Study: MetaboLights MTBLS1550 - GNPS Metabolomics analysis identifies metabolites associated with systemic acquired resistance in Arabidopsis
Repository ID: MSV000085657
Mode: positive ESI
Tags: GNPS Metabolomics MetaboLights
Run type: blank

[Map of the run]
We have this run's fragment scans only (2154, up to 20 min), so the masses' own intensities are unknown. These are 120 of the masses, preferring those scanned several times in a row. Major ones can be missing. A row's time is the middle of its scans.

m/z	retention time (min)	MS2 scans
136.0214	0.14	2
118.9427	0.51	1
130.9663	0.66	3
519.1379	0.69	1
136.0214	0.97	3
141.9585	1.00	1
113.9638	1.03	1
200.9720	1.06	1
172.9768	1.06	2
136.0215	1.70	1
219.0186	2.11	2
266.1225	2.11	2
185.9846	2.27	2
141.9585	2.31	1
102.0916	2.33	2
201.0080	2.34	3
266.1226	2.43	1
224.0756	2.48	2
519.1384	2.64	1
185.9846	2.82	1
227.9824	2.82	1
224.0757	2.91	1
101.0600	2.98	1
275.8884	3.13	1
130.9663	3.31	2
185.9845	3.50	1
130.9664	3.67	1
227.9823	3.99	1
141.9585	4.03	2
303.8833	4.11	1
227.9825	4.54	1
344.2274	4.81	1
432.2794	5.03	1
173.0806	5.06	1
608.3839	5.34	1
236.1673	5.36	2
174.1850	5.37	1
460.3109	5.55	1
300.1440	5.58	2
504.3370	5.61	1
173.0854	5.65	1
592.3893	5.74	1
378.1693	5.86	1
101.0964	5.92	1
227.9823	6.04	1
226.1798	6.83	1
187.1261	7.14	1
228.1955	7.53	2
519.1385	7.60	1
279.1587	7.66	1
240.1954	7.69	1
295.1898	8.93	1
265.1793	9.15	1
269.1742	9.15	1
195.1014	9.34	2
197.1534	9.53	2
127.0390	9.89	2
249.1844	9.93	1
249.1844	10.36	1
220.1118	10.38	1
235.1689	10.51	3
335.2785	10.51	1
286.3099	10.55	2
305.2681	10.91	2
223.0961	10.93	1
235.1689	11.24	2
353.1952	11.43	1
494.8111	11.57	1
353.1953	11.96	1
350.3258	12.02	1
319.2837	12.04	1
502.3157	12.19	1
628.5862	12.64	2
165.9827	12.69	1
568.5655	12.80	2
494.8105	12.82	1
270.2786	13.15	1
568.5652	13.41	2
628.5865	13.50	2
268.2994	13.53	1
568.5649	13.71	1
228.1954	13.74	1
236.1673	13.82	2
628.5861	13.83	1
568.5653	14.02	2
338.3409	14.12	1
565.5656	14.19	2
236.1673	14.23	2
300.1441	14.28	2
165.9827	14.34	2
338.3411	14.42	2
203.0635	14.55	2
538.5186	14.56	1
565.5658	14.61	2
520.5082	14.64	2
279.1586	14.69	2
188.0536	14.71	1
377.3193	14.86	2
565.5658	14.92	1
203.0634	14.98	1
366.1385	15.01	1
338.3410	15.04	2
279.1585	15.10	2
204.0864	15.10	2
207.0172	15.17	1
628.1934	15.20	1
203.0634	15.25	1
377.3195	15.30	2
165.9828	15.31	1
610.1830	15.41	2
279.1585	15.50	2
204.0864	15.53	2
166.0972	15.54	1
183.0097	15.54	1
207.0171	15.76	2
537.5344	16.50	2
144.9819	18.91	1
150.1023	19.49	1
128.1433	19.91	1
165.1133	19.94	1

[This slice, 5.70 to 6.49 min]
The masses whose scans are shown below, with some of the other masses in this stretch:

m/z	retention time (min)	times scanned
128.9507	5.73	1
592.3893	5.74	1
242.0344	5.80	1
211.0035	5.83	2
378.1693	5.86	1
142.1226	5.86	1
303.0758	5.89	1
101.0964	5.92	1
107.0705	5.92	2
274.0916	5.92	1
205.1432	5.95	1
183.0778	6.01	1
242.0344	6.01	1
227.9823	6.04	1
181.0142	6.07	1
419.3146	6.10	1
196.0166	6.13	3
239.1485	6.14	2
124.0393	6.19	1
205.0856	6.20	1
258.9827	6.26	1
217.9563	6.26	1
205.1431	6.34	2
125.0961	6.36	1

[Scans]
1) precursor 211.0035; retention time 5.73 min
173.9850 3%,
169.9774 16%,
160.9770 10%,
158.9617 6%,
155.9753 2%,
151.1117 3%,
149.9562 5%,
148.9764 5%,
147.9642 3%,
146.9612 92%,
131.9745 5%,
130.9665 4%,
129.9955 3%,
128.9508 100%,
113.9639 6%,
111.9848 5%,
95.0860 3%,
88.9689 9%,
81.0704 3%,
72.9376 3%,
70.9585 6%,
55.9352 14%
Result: Likely inorganic or metal-containing ion.

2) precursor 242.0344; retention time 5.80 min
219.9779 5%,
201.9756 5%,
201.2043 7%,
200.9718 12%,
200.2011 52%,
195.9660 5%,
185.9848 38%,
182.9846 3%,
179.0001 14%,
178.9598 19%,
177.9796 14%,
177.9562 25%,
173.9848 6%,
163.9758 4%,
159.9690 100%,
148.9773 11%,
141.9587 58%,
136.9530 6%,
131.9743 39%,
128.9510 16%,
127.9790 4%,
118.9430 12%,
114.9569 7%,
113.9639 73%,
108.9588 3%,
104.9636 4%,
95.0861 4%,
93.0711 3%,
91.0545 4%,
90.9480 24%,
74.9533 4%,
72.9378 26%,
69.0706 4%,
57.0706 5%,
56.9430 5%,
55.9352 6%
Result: Likely inorganic or metal-containing ion.

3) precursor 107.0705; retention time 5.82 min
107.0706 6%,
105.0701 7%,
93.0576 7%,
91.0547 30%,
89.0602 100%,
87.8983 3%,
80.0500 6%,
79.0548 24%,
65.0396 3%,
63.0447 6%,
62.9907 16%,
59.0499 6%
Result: [M+H]+ of C4H10O3, probably Diethylene glycol, OCCOCCO.
Peaks:
107.0706 C4H11O3+ (precursor)
89.0602 C4H9O2+ (H2O lost)
63.0447 C2H7O2+ (C2H4O lost)
59.0499 C3H7O+ (CH4O2 lost)
Candidates for C4H10O3 [M+H]+, with the chance of each:
Diethylene glycol, OCCOCCO (0.78)
none of these (0.22)

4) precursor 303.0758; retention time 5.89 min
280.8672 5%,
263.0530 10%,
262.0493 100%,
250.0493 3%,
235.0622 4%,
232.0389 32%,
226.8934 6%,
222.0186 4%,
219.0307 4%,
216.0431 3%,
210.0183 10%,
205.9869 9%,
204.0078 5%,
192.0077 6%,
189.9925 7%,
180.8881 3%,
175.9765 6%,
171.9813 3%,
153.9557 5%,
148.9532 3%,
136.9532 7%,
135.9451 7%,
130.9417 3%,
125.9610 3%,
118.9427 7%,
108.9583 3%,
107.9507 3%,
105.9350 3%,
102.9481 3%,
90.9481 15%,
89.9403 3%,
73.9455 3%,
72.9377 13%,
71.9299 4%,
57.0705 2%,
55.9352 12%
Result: Candidate ion formulas, none certain: C18H11N2O3+ 0.23.

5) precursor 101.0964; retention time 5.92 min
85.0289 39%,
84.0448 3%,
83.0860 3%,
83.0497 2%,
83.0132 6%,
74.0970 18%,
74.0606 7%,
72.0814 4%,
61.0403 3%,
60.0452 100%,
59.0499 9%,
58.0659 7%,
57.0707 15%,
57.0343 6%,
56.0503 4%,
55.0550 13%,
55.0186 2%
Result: Ion formula C6H13O+; adduct and structure open. Some main peaks are unassigned, so the spectrum may be mixed.

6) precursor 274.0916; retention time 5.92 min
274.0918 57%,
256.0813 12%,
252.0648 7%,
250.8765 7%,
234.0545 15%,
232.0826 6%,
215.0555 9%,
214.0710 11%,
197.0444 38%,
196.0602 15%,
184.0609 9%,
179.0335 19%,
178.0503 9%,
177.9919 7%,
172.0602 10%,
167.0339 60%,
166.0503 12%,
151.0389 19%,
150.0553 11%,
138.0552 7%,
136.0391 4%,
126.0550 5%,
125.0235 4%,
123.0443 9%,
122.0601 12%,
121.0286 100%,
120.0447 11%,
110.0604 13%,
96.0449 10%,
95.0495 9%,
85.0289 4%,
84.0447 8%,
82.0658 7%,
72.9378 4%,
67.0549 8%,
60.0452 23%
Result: [M+H-2H2O]+, C11H19NO9, CC(=O)NC1C(O)CC(O)(C(=O)O)OC1C(O)C(O)CO, N-acetylneuraminate [level 2].
Peaks:
274.0918 C11H16NO7+ (precursor)
232.0826 C9H14NO6+ (C2H2O lost)
215.0555 C9H11O6+ (C2H5NO lost)
214.0710 C9H12NO5+ (C2H4O2 lost)
197.0444 C9H9O5+ (C2H7NO2 lost)
196.0602 C9H10NO4+ (C2H6O3 lost)
184.0609 C8H10NO4+ (C3H6O3 lost)
179.0335 C9H7O4+
178.0503 C9H8NO3+
172.0602 C7H10NO4+ (C4H6O3 lost)
167.0339 C8H7O4+ (C3H9NO3 lost)
166.0503 C8H8NO3+ (C3H8O4 lost)
151.0389 C8H7O3+ (C3H9NO4 lost)
150.0553 C8H8NO2+ (C3H8O5 lost)
138.0552 C7H8NO2+ (C4H8O5 lost)
136.0391 C7H6NO2+ (C4H10O5 lost)
126.0550 C6H8NO2+ (C5H8O5 lost)
125.0235 C6H5O3+ (C5H11NO4 lost)
123.0443 C7H7O2+ (C4H9NO5 lost)
122.0601 C7H8NO+ (C4H8O6 lost)
121.0286 C7H5O2+ (C4H11NO5 lost)
120.0447 C7H6NO+ (C4H10O6 lost)
110.0604 C6H8NO+ (C5H8O6 lost)
96.0449 C5H6NO+ (C6H10O6 lost)
95.0495 C6H7O+ (C5H9NO6 lost)
85.0289 C4H5O2+ (C7H11NO5 lost)
84.0447 C4H6NO+ (C7H10O6 lost)
82.0658 C5H8N+ (C6H8O7 lost)
60.0452 C2H6NO+

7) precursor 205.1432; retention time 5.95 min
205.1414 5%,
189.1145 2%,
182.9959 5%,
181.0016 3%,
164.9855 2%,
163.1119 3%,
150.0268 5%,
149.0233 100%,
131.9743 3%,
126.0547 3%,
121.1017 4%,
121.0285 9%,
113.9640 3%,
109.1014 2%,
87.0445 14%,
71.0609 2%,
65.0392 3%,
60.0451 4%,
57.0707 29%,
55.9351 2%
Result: Tentative composition C10H21O4+. Some main peaks are unassigned, so the spectrum may be mixed.

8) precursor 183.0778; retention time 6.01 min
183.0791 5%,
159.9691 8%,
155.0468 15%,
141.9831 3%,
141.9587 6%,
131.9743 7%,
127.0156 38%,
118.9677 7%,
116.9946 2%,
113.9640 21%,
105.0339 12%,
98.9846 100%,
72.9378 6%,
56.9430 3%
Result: Best structure, with high confidence: Triethyl phosphate, CCOP(=O)(OCC)OCC (C6H15O4P, [M+H]+). Class: Organic phosphoric acids and derivatives.
Peaks:
183.0791 C6H16O4P+ (precursor)
155.0468 C4H12O4P+ (C2H4 lost)
127.0156 C2H8O4P+ (C4H8 lost)
98.9846 H4O4P+ (C6H12 lost)
Candidates for C6H15O4P [M+H]+, with the chance of each:
Triethyl phosphate, CCOP(=O)(OCC)OCC (0.97)
none of these (0.03)

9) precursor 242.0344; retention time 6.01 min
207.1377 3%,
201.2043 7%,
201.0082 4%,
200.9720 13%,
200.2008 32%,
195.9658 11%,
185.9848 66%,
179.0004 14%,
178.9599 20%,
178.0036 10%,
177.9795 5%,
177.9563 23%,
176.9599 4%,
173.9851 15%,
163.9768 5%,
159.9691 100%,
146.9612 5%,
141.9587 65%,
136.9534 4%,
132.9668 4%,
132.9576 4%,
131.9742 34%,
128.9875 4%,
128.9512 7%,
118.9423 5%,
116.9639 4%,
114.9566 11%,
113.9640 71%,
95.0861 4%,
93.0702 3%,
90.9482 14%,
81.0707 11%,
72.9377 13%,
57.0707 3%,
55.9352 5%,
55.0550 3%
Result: Likely inorganic or metal-containing ion.

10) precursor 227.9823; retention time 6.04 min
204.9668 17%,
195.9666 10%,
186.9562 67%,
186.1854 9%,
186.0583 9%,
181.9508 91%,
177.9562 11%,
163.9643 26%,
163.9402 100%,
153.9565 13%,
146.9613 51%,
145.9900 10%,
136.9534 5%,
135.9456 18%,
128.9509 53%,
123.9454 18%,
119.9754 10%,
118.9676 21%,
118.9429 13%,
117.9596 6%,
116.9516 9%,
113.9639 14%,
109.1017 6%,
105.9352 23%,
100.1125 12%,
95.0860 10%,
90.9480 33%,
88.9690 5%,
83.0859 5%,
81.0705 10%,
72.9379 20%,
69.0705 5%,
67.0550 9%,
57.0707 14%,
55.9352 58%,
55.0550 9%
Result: Likely inorganic or metal-containing ion.

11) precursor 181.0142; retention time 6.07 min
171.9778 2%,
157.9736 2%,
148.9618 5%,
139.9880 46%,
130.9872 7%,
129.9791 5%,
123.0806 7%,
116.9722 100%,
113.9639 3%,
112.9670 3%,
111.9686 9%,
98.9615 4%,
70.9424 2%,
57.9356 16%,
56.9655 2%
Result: Likely inorganic or metal-containing ion.

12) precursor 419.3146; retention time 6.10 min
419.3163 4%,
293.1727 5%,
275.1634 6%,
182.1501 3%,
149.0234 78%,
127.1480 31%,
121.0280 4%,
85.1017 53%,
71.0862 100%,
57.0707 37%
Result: Ion C26H43O4+, likely [M+H]+ of C26H42O4; structure open.
Peaks:
419.3163 C26H43O4+ (precursor)
275.1634 C17H23O3+ (C9H20O lost)
149.0234 C8H5O3+
127.1480 C9H19+
85.1017 C6H13+
71.0862 C5H11+
57.0707 C4H9+

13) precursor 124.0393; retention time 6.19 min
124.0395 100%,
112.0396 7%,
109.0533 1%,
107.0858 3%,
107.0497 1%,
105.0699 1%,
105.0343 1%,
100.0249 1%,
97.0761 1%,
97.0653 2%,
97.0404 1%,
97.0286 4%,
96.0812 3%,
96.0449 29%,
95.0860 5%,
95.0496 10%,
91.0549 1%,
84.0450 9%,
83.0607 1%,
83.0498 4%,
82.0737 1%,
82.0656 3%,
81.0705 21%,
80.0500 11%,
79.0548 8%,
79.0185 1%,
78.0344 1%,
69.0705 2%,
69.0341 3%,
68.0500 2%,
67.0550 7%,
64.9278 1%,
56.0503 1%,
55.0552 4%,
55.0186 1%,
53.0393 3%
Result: Tentative composition C6H6NO2+. This spectrum alone may not be enough to confirm it.

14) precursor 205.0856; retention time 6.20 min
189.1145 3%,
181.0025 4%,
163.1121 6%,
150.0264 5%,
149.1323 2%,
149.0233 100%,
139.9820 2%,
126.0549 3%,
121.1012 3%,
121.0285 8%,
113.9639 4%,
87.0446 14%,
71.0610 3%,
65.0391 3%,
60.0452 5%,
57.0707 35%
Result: [M+H-H2O]+ of C12H14O4; probably Monobutyl phthalate, CCCCOC(=O)c1ccccc1C(=O)O or a near isomer.
Peaks:
149.0233 C8H5O3+ (C4H8 lost)
121.0285 C7H5O2+ (C5H8O lost)
87.0446 C4H7O2+ (C8H6O lost)
57.0707 C4H9+ (C8H4O3 lost)
Candidates for C12H14O4 [M+H-H2O]+, with the chance of each:
Monobutyl phthalate, CCCCOC(=O)c1ccccc1C(=O)O (0.32)
none of these (0.68)

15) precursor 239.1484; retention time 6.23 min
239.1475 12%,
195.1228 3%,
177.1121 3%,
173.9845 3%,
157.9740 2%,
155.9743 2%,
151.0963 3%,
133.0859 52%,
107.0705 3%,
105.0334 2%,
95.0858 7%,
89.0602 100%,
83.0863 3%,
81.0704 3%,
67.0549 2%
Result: [M+H]+ of C10H22O6; probably pentaethylene glycol, OCCOCCOCCOCCOCCO or a near isomer. Class: Organooxygen compounds.
Peaks:
239.1475 C10H23O6+ (precursor)
133.0859 C6H13O3+ (C4H10O3 lost)
95.0858 C7H11+
89.0602 C4H9O2+ (C6H14O4 lost)
Candidates for C10H22O6 [M+H]+, with the chance of each:
pentaethylene glycol, OCCOCCOCCOCCOCCO (0.44)
none of these (0.56)

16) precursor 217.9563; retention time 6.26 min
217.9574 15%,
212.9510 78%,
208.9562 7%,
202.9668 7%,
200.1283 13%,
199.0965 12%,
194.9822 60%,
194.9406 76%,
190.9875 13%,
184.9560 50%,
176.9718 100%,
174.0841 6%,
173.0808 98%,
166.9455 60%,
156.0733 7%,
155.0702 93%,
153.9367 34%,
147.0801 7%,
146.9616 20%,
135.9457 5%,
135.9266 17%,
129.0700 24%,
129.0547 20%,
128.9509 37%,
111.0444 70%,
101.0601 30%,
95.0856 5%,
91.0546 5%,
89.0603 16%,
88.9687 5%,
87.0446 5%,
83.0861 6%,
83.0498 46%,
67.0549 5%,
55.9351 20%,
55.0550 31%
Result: Unknown.

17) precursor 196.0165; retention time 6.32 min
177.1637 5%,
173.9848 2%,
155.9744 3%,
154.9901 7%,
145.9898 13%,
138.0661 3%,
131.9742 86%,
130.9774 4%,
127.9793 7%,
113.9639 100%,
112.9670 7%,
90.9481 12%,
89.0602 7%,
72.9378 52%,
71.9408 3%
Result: Likely inorganic or metal-containing ion.

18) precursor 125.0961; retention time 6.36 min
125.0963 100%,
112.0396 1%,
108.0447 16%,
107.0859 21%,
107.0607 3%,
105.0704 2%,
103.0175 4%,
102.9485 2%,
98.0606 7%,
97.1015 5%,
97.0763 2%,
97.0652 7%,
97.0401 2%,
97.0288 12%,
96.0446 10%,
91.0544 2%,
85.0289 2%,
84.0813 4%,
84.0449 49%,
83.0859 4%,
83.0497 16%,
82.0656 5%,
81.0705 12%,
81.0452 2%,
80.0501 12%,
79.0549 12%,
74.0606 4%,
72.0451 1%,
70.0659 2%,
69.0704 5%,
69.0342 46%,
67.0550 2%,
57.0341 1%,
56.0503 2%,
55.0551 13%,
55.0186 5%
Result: Ion formula C8H13O+; adduct and structure open.
Peaks:
125.0963 C8H13O+ (precursor)
107.0859 C8H11+ (H2O lost)
97.1015 C7H13+ (CO lost)
97.0652 C6H9O+ (C2H4 lost)
83.0859 C6H11+ (C2H2O lost)
83.0497 C5H7O+ (C3H6 lost)
81.0705 C6H9+ (C2H4O lost)
79.0549 C6H7+ (C2H6O lost)
69.0704 C5H9+ (C3H4O lost)
69.0342 C4H5O+ (C4H8 lost)
55.0551 C4H7+ (C4H6O lost)
55.0186 C3H3O+ (C5H10 lost)
Candidates, with the chance of each:
2,4-Octadienal, CCCC=CC=CC=O as [M+H]+ (0.10)
gamma-Octanolactone, CCCCC1CCC(=O)O1 as [M+H-H2O]+ (0.09)
2-butylfuran, CCCCc1ccco1 as [M+H]+ (0.07)
3,6-dimethylcyclohex-3-en-1-one, CC1=CCC(C)C(=O)C1 as [M+H]+ (0.03)
none of these (0.71)

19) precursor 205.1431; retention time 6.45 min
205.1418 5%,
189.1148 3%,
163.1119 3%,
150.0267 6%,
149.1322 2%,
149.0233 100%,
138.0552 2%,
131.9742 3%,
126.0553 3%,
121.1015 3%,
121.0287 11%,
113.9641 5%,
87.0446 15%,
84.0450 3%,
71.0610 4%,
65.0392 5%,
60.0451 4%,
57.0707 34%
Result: Tentative composition C10H21O4+. Some main peaks are unassigned, so the spectrum may be mixed.

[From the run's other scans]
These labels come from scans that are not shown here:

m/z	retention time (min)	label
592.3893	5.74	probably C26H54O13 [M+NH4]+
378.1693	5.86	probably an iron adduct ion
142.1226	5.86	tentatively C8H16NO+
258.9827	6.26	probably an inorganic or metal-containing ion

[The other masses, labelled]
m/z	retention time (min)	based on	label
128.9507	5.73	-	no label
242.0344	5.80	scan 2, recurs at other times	probably an inorganic or metal-containing ion (perhaps background, or a peak's tail)
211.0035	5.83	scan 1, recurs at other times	probably an inorganic or metal-containing ion (perhaps background, or a peak's tail)
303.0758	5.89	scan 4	no label
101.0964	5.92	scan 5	probably C6H13O+ (the spectrum may be mixed)
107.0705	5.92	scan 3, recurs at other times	likely Diethylene glycol, C4H10O3 [M+H]+, usually a lab contaminant (perhaps background, or a peak's tail)
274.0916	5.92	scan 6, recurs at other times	putatively N-acetylneuraminate, C11H19NO9 [M+H-2H2O]+ (perhaps background, or a peak's tail)
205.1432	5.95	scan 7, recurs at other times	tentatively C10H21O4+ (the spectrum may be mixed) (perhaps background, or a peak's tail)
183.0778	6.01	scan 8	Triethyl phosphate, C6H15O4P [M+H]+, usually a lab contaminant
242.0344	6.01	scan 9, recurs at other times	probably an inorganic or metal-containing ion (perhaps background, or a peak's tail)
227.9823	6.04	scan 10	probably an inorganic or metal-containing ion
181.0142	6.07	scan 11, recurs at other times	probably an inorganic or metal-containing ion (perhaps background, or a peak's tail)
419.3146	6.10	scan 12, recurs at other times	probably C26H42O4 [M+H]+ (perhaps background, or a peak's tail)
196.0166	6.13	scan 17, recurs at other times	probably an inorganic or metal-containing ion (perhaps background, or a peak's tail)
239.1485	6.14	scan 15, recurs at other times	likely pentaethylene glycol or an isomer, C10H22O6 [M+H]+, usually a lab contaminant (perhaps background, or a peak's tail)
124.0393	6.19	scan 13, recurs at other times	tentatively C6H6NO2+ (perhaps background, or a peak's tail)
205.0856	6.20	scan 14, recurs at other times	likely Monobutyl phthalate or an isomer, C12H14O4 [M+H-H2O]+, usually a lab contaminant (perhaps background, or a peak's tail)
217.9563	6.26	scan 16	no label
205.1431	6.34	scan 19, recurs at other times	tentatively C10H21O4+ (the spectrum may be mixed) (perhaps background, or a peak's tail)
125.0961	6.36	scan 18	C8H13O+